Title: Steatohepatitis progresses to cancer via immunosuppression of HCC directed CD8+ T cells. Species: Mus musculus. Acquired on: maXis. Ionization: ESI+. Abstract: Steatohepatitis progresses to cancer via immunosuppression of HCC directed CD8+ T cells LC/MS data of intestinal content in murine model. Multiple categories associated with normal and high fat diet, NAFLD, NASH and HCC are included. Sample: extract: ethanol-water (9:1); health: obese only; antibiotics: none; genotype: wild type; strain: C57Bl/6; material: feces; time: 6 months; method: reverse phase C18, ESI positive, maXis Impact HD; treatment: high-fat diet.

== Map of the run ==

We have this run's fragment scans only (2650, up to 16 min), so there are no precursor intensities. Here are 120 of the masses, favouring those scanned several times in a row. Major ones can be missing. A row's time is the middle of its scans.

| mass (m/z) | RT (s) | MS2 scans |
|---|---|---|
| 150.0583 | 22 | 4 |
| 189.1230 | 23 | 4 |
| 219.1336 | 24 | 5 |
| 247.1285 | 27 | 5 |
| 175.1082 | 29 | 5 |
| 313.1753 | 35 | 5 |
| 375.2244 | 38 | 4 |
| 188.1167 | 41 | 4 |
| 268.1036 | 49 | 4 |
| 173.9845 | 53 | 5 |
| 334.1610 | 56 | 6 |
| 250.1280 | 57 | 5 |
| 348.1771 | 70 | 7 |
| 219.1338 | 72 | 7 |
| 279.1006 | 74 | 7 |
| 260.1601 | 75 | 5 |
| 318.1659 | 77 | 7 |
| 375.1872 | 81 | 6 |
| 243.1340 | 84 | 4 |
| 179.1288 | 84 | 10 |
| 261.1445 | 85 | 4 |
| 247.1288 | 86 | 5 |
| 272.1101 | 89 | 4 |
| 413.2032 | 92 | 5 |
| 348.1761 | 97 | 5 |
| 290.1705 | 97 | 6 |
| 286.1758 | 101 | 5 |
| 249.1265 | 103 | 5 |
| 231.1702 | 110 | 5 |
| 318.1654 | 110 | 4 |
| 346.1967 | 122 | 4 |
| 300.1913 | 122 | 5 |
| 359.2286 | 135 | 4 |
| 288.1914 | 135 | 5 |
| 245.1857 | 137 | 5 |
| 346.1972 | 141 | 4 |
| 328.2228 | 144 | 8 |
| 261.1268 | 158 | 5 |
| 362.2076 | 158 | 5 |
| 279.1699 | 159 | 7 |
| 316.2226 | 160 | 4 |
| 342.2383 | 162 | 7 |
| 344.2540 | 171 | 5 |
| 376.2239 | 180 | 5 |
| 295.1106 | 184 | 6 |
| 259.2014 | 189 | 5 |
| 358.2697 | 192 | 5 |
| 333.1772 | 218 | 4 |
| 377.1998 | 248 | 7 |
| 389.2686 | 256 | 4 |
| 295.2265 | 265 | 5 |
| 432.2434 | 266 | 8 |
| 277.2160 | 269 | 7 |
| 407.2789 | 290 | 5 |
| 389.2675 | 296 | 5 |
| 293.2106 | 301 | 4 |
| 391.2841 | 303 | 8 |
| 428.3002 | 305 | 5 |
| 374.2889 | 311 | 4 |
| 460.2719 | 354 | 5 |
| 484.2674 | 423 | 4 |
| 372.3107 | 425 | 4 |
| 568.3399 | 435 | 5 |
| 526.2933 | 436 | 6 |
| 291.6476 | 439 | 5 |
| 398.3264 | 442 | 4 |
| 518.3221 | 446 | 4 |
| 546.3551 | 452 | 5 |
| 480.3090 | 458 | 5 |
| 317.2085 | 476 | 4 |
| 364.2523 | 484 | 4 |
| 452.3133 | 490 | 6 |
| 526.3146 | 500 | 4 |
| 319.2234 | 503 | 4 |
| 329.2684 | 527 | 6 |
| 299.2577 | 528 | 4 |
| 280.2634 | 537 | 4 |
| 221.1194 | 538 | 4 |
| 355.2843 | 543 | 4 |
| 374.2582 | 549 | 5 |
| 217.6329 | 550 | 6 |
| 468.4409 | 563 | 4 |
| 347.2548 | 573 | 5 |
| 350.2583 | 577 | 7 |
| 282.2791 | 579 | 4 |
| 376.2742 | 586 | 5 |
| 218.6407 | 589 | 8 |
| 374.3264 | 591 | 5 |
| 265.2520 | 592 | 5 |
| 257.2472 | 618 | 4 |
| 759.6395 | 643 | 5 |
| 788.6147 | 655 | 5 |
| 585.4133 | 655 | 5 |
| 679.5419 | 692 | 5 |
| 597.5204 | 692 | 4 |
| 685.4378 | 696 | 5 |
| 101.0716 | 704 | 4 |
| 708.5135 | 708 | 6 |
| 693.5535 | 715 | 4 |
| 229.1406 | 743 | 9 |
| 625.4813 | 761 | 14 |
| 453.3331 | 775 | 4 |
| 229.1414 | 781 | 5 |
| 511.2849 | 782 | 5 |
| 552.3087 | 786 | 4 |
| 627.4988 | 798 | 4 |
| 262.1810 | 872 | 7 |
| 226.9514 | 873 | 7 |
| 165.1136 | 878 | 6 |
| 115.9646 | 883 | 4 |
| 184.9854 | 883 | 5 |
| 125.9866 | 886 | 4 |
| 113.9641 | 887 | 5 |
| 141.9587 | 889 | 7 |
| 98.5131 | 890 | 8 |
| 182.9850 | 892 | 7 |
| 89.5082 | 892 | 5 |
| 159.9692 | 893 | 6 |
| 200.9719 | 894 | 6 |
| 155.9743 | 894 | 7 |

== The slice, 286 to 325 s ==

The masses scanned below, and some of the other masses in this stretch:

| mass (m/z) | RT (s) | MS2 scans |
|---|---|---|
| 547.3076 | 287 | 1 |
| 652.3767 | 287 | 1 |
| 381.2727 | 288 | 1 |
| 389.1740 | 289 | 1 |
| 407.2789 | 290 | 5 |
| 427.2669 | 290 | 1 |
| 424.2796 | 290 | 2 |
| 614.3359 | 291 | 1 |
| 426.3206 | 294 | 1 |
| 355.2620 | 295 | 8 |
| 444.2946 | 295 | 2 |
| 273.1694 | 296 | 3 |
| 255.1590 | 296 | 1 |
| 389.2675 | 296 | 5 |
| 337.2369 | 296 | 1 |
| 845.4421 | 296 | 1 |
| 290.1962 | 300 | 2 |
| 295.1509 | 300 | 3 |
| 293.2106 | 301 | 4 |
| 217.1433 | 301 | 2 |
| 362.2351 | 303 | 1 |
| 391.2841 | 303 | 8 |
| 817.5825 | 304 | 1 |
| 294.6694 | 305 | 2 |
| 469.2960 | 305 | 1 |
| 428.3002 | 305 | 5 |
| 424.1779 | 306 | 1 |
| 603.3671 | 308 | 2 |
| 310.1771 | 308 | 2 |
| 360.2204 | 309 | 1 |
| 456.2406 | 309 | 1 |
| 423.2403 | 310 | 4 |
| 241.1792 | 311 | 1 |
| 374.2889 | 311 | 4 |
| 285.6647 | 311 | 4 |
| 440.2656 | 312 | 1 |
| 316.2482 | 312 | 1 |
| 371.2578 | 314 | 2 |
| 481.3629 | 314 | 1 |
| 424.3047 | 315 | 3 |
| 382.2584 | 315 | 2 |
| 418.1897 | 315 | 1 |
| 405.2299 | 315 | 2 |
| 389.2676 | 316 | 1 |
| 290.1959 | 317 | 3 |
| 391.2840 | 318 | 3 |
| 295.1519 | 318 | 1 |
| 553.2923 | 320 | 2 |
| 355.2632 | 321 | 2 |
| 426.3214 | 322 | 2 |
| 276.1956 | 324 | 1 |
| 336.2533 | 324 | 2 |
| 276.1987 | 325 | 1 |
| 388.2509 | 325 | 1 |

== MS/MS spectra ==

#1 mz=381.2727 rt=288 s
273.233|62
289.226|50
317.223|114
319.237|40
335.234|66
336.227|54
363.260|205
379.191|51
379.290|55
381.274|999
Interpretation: No confident match or formula.

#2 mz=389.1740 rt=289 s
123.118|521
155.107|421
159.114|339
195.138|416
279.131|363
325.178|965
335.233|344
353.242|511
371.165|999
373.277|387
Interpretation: Losses from the precursor: H2O to 371.165. Fragments with one fitting formula: 155.107 C9H15O2+.

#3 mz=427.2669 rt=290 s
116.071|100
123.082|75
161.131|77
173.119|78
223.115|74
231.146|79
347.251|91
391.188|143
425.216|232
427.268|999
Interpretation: Fragments with one fitting formula: 116.071 C5H10NO2+.

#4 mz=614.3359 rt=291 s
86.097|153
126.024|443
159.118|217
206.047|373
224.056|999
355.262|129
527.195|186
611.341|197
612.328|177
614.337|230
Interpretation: Fragments with one fitting formula: 159.118 C12H15+, 86.097 C5H12N+. Possible markers: 86.097 (leucine or isoleucine immonium).

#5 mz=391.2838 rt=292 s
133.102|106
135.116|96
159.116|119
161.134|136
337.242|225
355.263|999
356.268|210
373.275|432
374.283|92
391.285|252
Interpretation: Composition C24H39O4+; not identified further. Class: Steroids and steroid derivatives.
Peak formulas, by exact mass:
- 133.102 C10H13+
- 135.116 C10H15+
- 355.263 C24H35O2+ loss of 2 H2O
- 373.275 C24H37O3+ loss of H2O
- 391.285 C24H39O4+ precursor

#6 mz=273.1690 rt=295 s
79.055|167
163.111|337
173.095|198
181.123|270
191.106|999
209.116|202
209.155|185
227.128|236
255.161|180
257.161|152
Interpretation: Tentative composition C14H25O5+. A better scan would help confirm this.
Peak formulas, by exact mass:
- 181.123 C11H17O2+ loss of C3H8O3
- 191.106 C12H15O2+
- 209.155 C13H21O2+ loss of CH2O2 + H2O
- 227.128 C12H19O4+ loss of C2H6O
- 255.161 C14H23O4+ loss of H2O
Ranked candidates for C14H24O5 [M+H]+:
- methyl 4-[5-(4-methoxy-4-oxobutyl)oxolan-2-yl]butanoate, COC(=O)CCCC1CCC(CCCC(=O)OC)O1 4%
- dimethyl 4-oxododecanedioate, COC(=O)CCCCCCCC(=O)CCC(=O)OC 3%
- ethyl 4-[5-(3-hydroxybutyl)oxolan-2-yl]-4-oxobutanoate, CCOC(=O)CCC(=O)C1CCC(CCC(C)O)O1 3%
- something else 90%

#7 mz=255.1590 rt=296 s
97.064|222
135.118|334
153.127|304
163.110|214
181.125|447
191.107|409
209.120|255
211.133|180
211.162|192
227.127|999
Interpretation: Tentative composition C14H23O4+. Much of the strong signal is not assigned to this ion.

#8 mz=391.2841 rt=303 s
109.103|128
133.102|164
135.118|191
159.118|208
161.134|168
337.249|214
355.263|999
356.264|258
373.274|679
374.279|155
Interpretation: Composition C24H39O4+; not identified further. Class: Steroids and steroid derivatives.
Peak formulas, by exact mass:
- 133.102 C10H13+
- 135.118 C10H15+
- 161.134 C12H17+
- 355.263 C24H35O2+ loss of 2 H2O
- 373.274 C24H37O3+ loss of H2O

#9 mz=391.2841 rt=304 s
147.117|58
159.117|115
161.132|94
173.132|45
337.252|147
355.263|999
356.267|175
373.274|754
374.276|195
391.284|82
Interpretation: Composition C24H39O4+; not identified further. Class: Steroids and steroid derivatives.
Peak formulas, by exact mass:
- 147.117 C11H15+
- 159.117 C12H15+
- 173.132 C13H17+
- 337.252 C24H33O+ loss of 3 H2O
- 355.263 C24H35O2+ loss of 2 H2O
- 373.274 C24H37O3+ loss of H2O
- 391.284 C24H39O4+ precursor

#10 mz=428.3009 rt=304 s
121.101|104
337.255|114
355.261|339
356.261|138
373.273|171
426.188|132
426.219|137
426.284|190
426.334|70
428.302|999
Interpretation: Tentative composition C23H42NO6+. A better scan would help confirm this.

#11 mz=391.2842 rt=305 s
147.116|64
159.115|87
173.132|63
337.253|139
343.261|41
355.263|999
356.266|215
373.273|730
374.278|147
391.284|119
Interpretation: Composition C24H39O4+; not identified further. A better scan would help confirm this.
Peak formulas, by exact mass:
- 173.132 C13H17+
- 337.253 C24H33O+ loss of 3 H2O
- 355.263 C24H35O2+ loss of 2 H2O
- 373.273 C24H37O3+ loss of H2O
- 391.284 C24H39O4+ precursor

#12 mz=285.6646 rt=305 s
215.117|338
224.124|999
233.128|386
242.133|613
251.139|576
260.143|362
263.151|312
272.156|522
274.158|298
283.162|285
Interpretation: Unknown.

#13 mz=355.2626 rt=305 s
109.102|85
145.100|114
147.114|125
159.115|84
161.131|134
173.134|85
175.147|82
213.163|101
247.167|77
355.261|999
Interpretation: No annotation.

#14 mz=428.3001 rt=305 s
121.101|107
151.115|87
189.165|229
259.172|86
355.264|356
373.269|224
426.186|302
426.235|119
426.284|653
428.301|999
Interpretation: Tentative composition C23H42NO6+. A better scan would help confirm this.

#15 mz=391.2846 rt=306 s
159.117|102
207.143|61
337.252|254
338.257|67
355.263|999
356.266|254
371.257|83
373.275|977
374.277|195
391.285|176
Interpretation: Composition C24H39O4+; not identified further. A better scan would help confirm this.
Peak formulas, by exact mass:
- 159.117 C12H15+
- 337.252 C24H33O+ loss of 3 H2O
- 355.263 C24H35O2+ loss of 2 H2O
- 373.275 C24H37O3+ loss of H2O
- 391.285 C24H39O4+ precursor

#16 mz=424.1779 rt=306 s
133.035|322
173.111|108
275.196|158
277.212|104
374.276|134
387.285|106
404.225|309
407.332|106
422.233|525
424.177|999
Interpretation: No annotation.

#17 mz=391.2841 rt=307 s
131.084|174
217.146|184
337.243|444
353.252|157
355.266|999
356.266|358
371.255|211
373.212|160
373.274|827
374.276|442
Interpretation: Composition C24H39O4+; not identified further.

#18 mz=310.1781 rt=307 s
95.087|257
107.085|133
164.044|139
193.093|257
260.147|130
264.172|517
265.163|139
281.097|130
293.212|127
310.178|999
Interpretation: Losses from the precursor: CH2O2 to 264.172. Fragments with one fitting formula: 107.085 C8H11+.

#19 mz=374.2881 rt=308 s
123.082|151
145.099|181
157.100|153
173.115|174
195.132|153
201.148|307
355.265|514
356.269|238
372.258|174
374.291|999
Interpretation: Tentative composition C20H40NO5+. A better scan would help confirm this.

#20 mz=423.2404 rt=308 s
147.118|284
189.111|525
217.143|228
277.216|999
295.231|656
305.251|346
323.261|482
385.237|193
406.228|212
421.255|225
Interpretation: Tentative composition C20H39O7S+. A better scan would help confirm this.

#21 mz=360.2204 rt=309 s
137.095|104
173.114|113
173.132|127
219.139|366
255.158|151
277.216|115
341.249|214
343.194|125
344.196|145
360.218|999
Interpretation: Losses from the precursor: NH3 to 343.194. Fragments with one fitting formula: 173.132 C13H17+.

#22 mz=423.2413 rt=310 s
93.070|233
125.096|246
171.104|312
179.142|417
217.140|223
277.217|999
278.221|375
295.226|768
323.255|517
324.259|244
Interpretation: Tentative composition C20H39O7S+. A better scan would help confirm this.

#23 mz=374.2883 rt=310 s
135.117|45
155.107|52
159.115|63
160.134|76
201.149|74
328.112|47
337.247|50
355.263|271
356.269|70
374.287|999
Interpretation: Fragments with one fitting formula: 160.134 C8H18NO2+, 155.107 C9H15O2+, 135.117 C10H15+.

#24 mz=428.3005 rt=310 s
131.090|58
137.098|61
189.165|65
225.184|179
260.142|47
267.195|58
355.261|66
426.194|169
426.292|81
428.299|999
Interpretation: Tentative composition C23H42NO6+. A better scan would help confirm this.

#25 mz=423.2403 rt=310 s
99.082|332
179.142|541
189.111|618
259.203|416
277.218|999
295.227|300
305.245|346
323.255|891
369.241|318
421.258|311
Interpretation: Tentative composition C20H39O7S+. A better scan would help confirm this.

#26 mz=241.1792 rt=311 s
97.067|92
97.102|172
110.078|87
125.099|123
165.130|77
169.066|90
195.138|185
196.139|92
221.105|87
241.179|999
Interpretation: Tentative composition C14H25O3+.

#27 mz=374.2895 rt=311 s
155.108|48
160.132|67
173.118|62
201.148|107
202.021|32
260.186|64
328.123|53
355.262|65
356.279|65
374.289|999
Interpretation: Tentative composition C20H40NO5+.

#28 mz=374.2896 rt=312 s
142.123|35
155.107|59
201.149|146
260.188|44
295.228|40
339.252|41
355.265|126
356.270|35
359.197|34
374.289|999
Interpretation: Tentative composition C20H40NO5+. A better scan would help confirm this.

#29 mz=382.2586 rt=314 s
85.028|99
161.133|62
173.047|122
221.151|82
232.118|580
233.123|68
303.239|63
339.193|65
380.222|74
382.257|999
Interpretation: Tentative composition C21H36NO5+. A better scan would help confirm this.
Peak formulas, by exact mass:
- 85.028 C4H5O2+
- 161.133 C12H17+
- 173.047 C10H7NO2+•
- 232.118 C10H18NO5+ loss of C11H18
- 382.257 C21H36NO5+ precursor
Ranked candidates for C21H32O5 [M+NH4]+:
- COC(=O)C1(C)CCCC2(C)C3CC4OOC3(C=C4C(C)(C)O)CCC12 6%
- C=C1CCC2C(C)(CO)C(O)CCC2(C)C1CC=C1C(=O)OCC1OC 6%
- C=C1CCC2C(C)(CO)C(O)CCC2(C)C1CC(OC)C1=CCOC1=O 3%
- something else 85%

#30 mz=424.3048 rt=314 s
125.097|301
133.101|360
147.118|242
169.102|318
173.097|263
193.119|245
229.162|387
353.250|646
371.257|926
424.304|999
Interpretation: Tentative composition C24H42NO5+.

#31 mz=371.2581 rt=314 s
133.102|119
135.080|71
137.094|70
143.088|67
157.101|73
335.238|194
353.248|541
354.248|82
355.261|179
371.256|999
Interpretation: Losses from the precursor: H2O to 353.248, 2 H2O to 335.238. Fragments with one fitting formula: 157.101 C12H13+.

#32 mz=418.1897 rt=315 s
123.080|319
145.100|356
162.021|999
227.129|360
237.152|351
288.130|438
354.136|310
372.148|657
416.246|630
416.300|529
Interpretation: Losses from the precursor: C2H6O to 372.148.

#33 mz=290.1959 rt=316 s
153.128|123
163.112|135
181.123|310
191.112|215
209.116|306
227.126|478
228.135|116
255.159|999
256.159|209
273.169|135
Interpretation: Composition C14H28NO5+; not identified further.
Peak formulas, by exact mass:
- 153.128 C10H17O+ loss of C4H11NO4
- 163.112 C11H15O+
- 181.123 C11H17O2+
- 255.159 C14H23O4+ loss of H2O + NH3
- 273.169 C14H25O5+ loss of NH3

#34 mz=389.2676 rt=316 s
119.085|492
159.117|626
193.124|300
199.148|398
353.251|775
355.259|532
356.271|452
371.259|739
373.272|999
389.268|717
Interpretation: Composition C24H37O4+; not identified further.

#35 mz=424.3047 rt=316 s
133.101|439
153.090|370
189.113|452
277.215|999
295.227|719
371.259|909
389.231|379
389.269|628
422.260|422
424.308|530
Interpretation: Tentative composition C24H42NO5+.

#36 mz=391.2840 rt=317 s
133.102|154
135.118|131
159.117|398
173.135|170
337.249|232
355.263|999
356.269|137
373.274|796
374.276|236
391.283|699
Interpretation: Composition C24H39O4+; not identified further. Class: Steroids and steroid derivatives.
Peak formulas, by exact mass:
- 133.102 C10H13+
- 135.118 C10H15+
- 159.117 C12H15+
- 355.263 C24H35O2+ loss of 2 H2O
- 373.274 C24H37O3+ loss of H2O
- 391.283 C24H39O4+ precursor

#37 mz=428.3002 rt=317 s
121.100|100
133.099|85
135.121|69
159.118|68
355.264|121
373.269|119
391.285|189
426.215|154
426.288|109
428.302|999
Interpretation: Tentative composition C23H42NO6+.

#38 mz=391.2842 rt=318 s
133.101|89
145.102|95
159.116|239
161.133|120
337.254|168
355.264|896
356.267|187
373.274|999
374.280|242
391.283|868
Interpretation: Composition C24H39O4+; not identified further. Class: Steroids and steroid derivatives.
Peak formulas, by exact mass:
- 133.101 C10H13+
- 145.102 C11H13+
- 159.116 C12H15+
- 161.133 C12H17+
- 337.254 C24H33O+ loss of 3 H2O
- 355.264 C24H35O2+ loss of 2 H2O
- 373.274 C24H37O3+ loss of H2O
- 391.283 C24H39O4+ precursor
Ranked candidates:
- 3beta-Hydroxy-11-oxo-5beta-cholan-24-oic Acid, CC(CCC(=O)O)C1CCC2C3CCC4CC(O)CCC4(C)C3C(=O)CC12C as [M+H]+ 6%
- cholic acid, CC(CCC(=O)O)C1CCC2C3C(O)CC4CC(O)CCC4(C)C3CC(O)C12C as [M+H-H2O]+ 4%
- 3a,7k-chenodeoxy-cholic-acid, CC(CCC(=O)O)C1CCC2C3C(=O)CC4CC(O)CCC4(C)C3CCC12C as [M+H]+ 4%
- something else 86%

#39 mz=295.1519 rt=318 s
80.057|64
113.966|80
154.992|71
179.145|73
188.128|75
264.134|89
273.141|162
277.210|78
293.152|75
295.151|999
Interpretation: Composition C14H24NaO5+; not identified further. Another ion of the same compound would help confirm this.

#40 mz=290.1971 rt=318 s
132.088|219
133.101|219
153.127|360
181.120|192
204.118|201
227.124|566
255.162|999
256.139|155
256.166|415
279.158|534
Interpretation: Composition C14H28NO5+; not identified further. A better scan would help confirm this. Much of the strong signal is not assigned to this ion.

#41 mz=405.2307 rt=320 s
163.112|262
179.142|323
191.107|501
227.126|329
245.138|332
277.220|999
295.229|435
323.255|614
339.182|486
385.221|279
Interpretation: No confident match or formula.

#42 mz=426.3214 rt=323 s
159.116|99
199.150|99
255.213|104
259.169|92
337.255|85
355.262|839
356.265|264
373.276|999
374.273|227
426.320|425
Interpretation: [M+NH4]+ of C24H40O5; probably cholic acid, CC(CCC(=O)O)C1CCC2C3C(O)CC4CC(O)CCC4(C)C3CC(O)C12C or a near isomer. Class: Steroids and steroid derivatives. A better scan would help confirm this.
Peak formulas, by exact mass:
- 355.262 C24H35O2+
- 373.276 C24H37O3+ loss of 2 H2O + NH3
- 426.320 C24H44NO5+ precursor
Ranked candidates for C24H40O5 [M+NH4]+:
- cholic acid, CC(CCC(=O)O)C1CCC2C3C(O)CC4CC(O)CCC4(C)C3CC(O)C12C 23%
- 1,3,12-Trihydroxycholan-24-oic acid, CC(CCC(=O)O)C1CCC2C3CCC4CC(O)CC(O)C4(C)C3CC(O)C12C 9%
- 1beta,3alpha,7alpha-Trihydroxy-5beta-cholan-24-oic Acid, CC(CCC(=O)O)C1CCC2C3C(O)CC4CC(O)CC(O)C4(C)C3CCC12C 7%
- avicholic acid, CC(CCC(=O)O)C1C(O)CC2C3C(O)CC4CC(O)CCC4(C)C3CCC21C 4%
- CC(CCC(=O)O)C1CCC2C3C(O)CC4CCC(O)CC4(C)C3CC(O)C12C 3%
- something else 54%

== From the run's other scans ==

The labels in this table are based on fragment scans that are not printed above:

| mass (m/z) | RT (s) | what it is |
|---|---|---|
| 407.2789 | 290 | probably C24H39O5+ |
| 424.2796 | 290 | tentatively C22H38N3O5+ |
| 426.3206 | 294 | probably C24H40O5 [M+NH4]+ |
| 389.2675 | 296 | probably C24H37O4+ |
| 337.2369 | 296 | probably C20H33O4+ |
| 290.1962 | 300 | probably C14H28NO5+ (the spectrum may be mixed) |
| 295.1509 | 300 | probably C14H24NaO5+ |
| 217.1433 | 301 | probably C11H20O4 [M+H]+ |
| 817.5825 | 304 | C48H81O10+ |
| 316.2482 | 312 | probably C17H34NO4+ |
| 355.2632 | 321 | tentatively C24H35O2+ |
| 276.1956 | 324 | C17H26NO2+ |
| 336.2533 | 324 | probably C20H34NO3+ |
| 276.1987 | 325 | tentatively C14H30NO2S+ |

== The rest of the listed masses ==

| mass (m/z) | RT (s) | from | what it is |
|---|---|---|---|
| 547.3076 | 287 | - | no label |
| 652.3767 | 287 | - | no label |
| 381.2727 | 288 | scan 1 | no label |
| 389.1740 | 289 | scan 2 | no label |
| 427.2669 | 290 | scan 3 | no label |
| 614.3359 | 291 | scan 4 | no label |
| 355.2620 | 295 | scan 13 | no label |
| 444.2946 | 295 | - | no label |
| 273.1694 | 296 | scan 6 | tentatively C14H25O5+ |
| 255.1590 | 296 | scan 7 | tentatively C14H23O4+ (the spectrum may be mixed) |
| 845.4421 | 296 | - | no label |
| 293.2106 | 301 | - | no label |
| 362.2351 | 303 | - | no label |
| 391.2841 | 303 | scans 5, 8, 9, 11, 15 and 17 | C24H39O4+ |
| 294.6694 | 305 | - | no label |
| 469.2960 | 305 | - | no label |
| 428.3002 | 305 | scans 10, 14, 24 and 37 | tentatively C23H42NO6+ |
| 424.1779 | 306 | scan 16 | no label |
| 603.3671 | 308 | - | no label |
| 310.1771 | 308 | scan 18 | no label |
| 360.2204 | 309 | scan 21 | no label |
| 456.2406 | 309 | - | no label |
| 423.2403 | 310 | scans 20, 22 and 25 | tentatively C20H39O7S+ |
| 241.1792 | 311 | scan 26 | tentatively C14H25O3+ |
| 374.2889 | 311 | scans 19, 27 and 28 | tentatively C20H40NO5+ |
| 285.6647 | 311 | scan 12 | no label |
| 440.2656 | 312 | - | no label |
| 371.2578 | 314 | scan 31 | no label |
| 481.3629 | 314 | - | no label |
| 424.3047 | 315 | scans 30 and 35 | tentatively C24H42NO5+ |
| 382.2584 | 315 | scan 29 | tentatively C21H36NO5+ |
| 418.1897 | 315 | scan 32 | no label |
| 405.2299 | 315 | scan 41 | no label |
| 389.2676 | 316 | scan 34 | probably C24H37O4+ |
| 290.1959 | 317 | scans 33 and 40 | C14H28NO5+ |
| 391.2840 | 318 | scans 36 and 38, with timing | probably [M+H-H2O]+ of the molecule that gives 426.3214 (likely cholic acid or an isomer) |
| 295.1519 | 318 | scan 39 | probably C14H24NaO5+ |
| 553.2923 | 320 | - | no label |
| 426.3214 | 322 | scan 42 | likely cholic acid or an isomer, C24H40O5 [M+NH4]+ |
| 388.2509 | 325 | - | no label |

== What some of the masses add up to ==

- At 322 s, 2 masses probably come from one molecule, likely cholic acid or an isomer (C24H40O5): 426.3214 [M+NH4]+ and 391.2840 [M+H-H2O]+.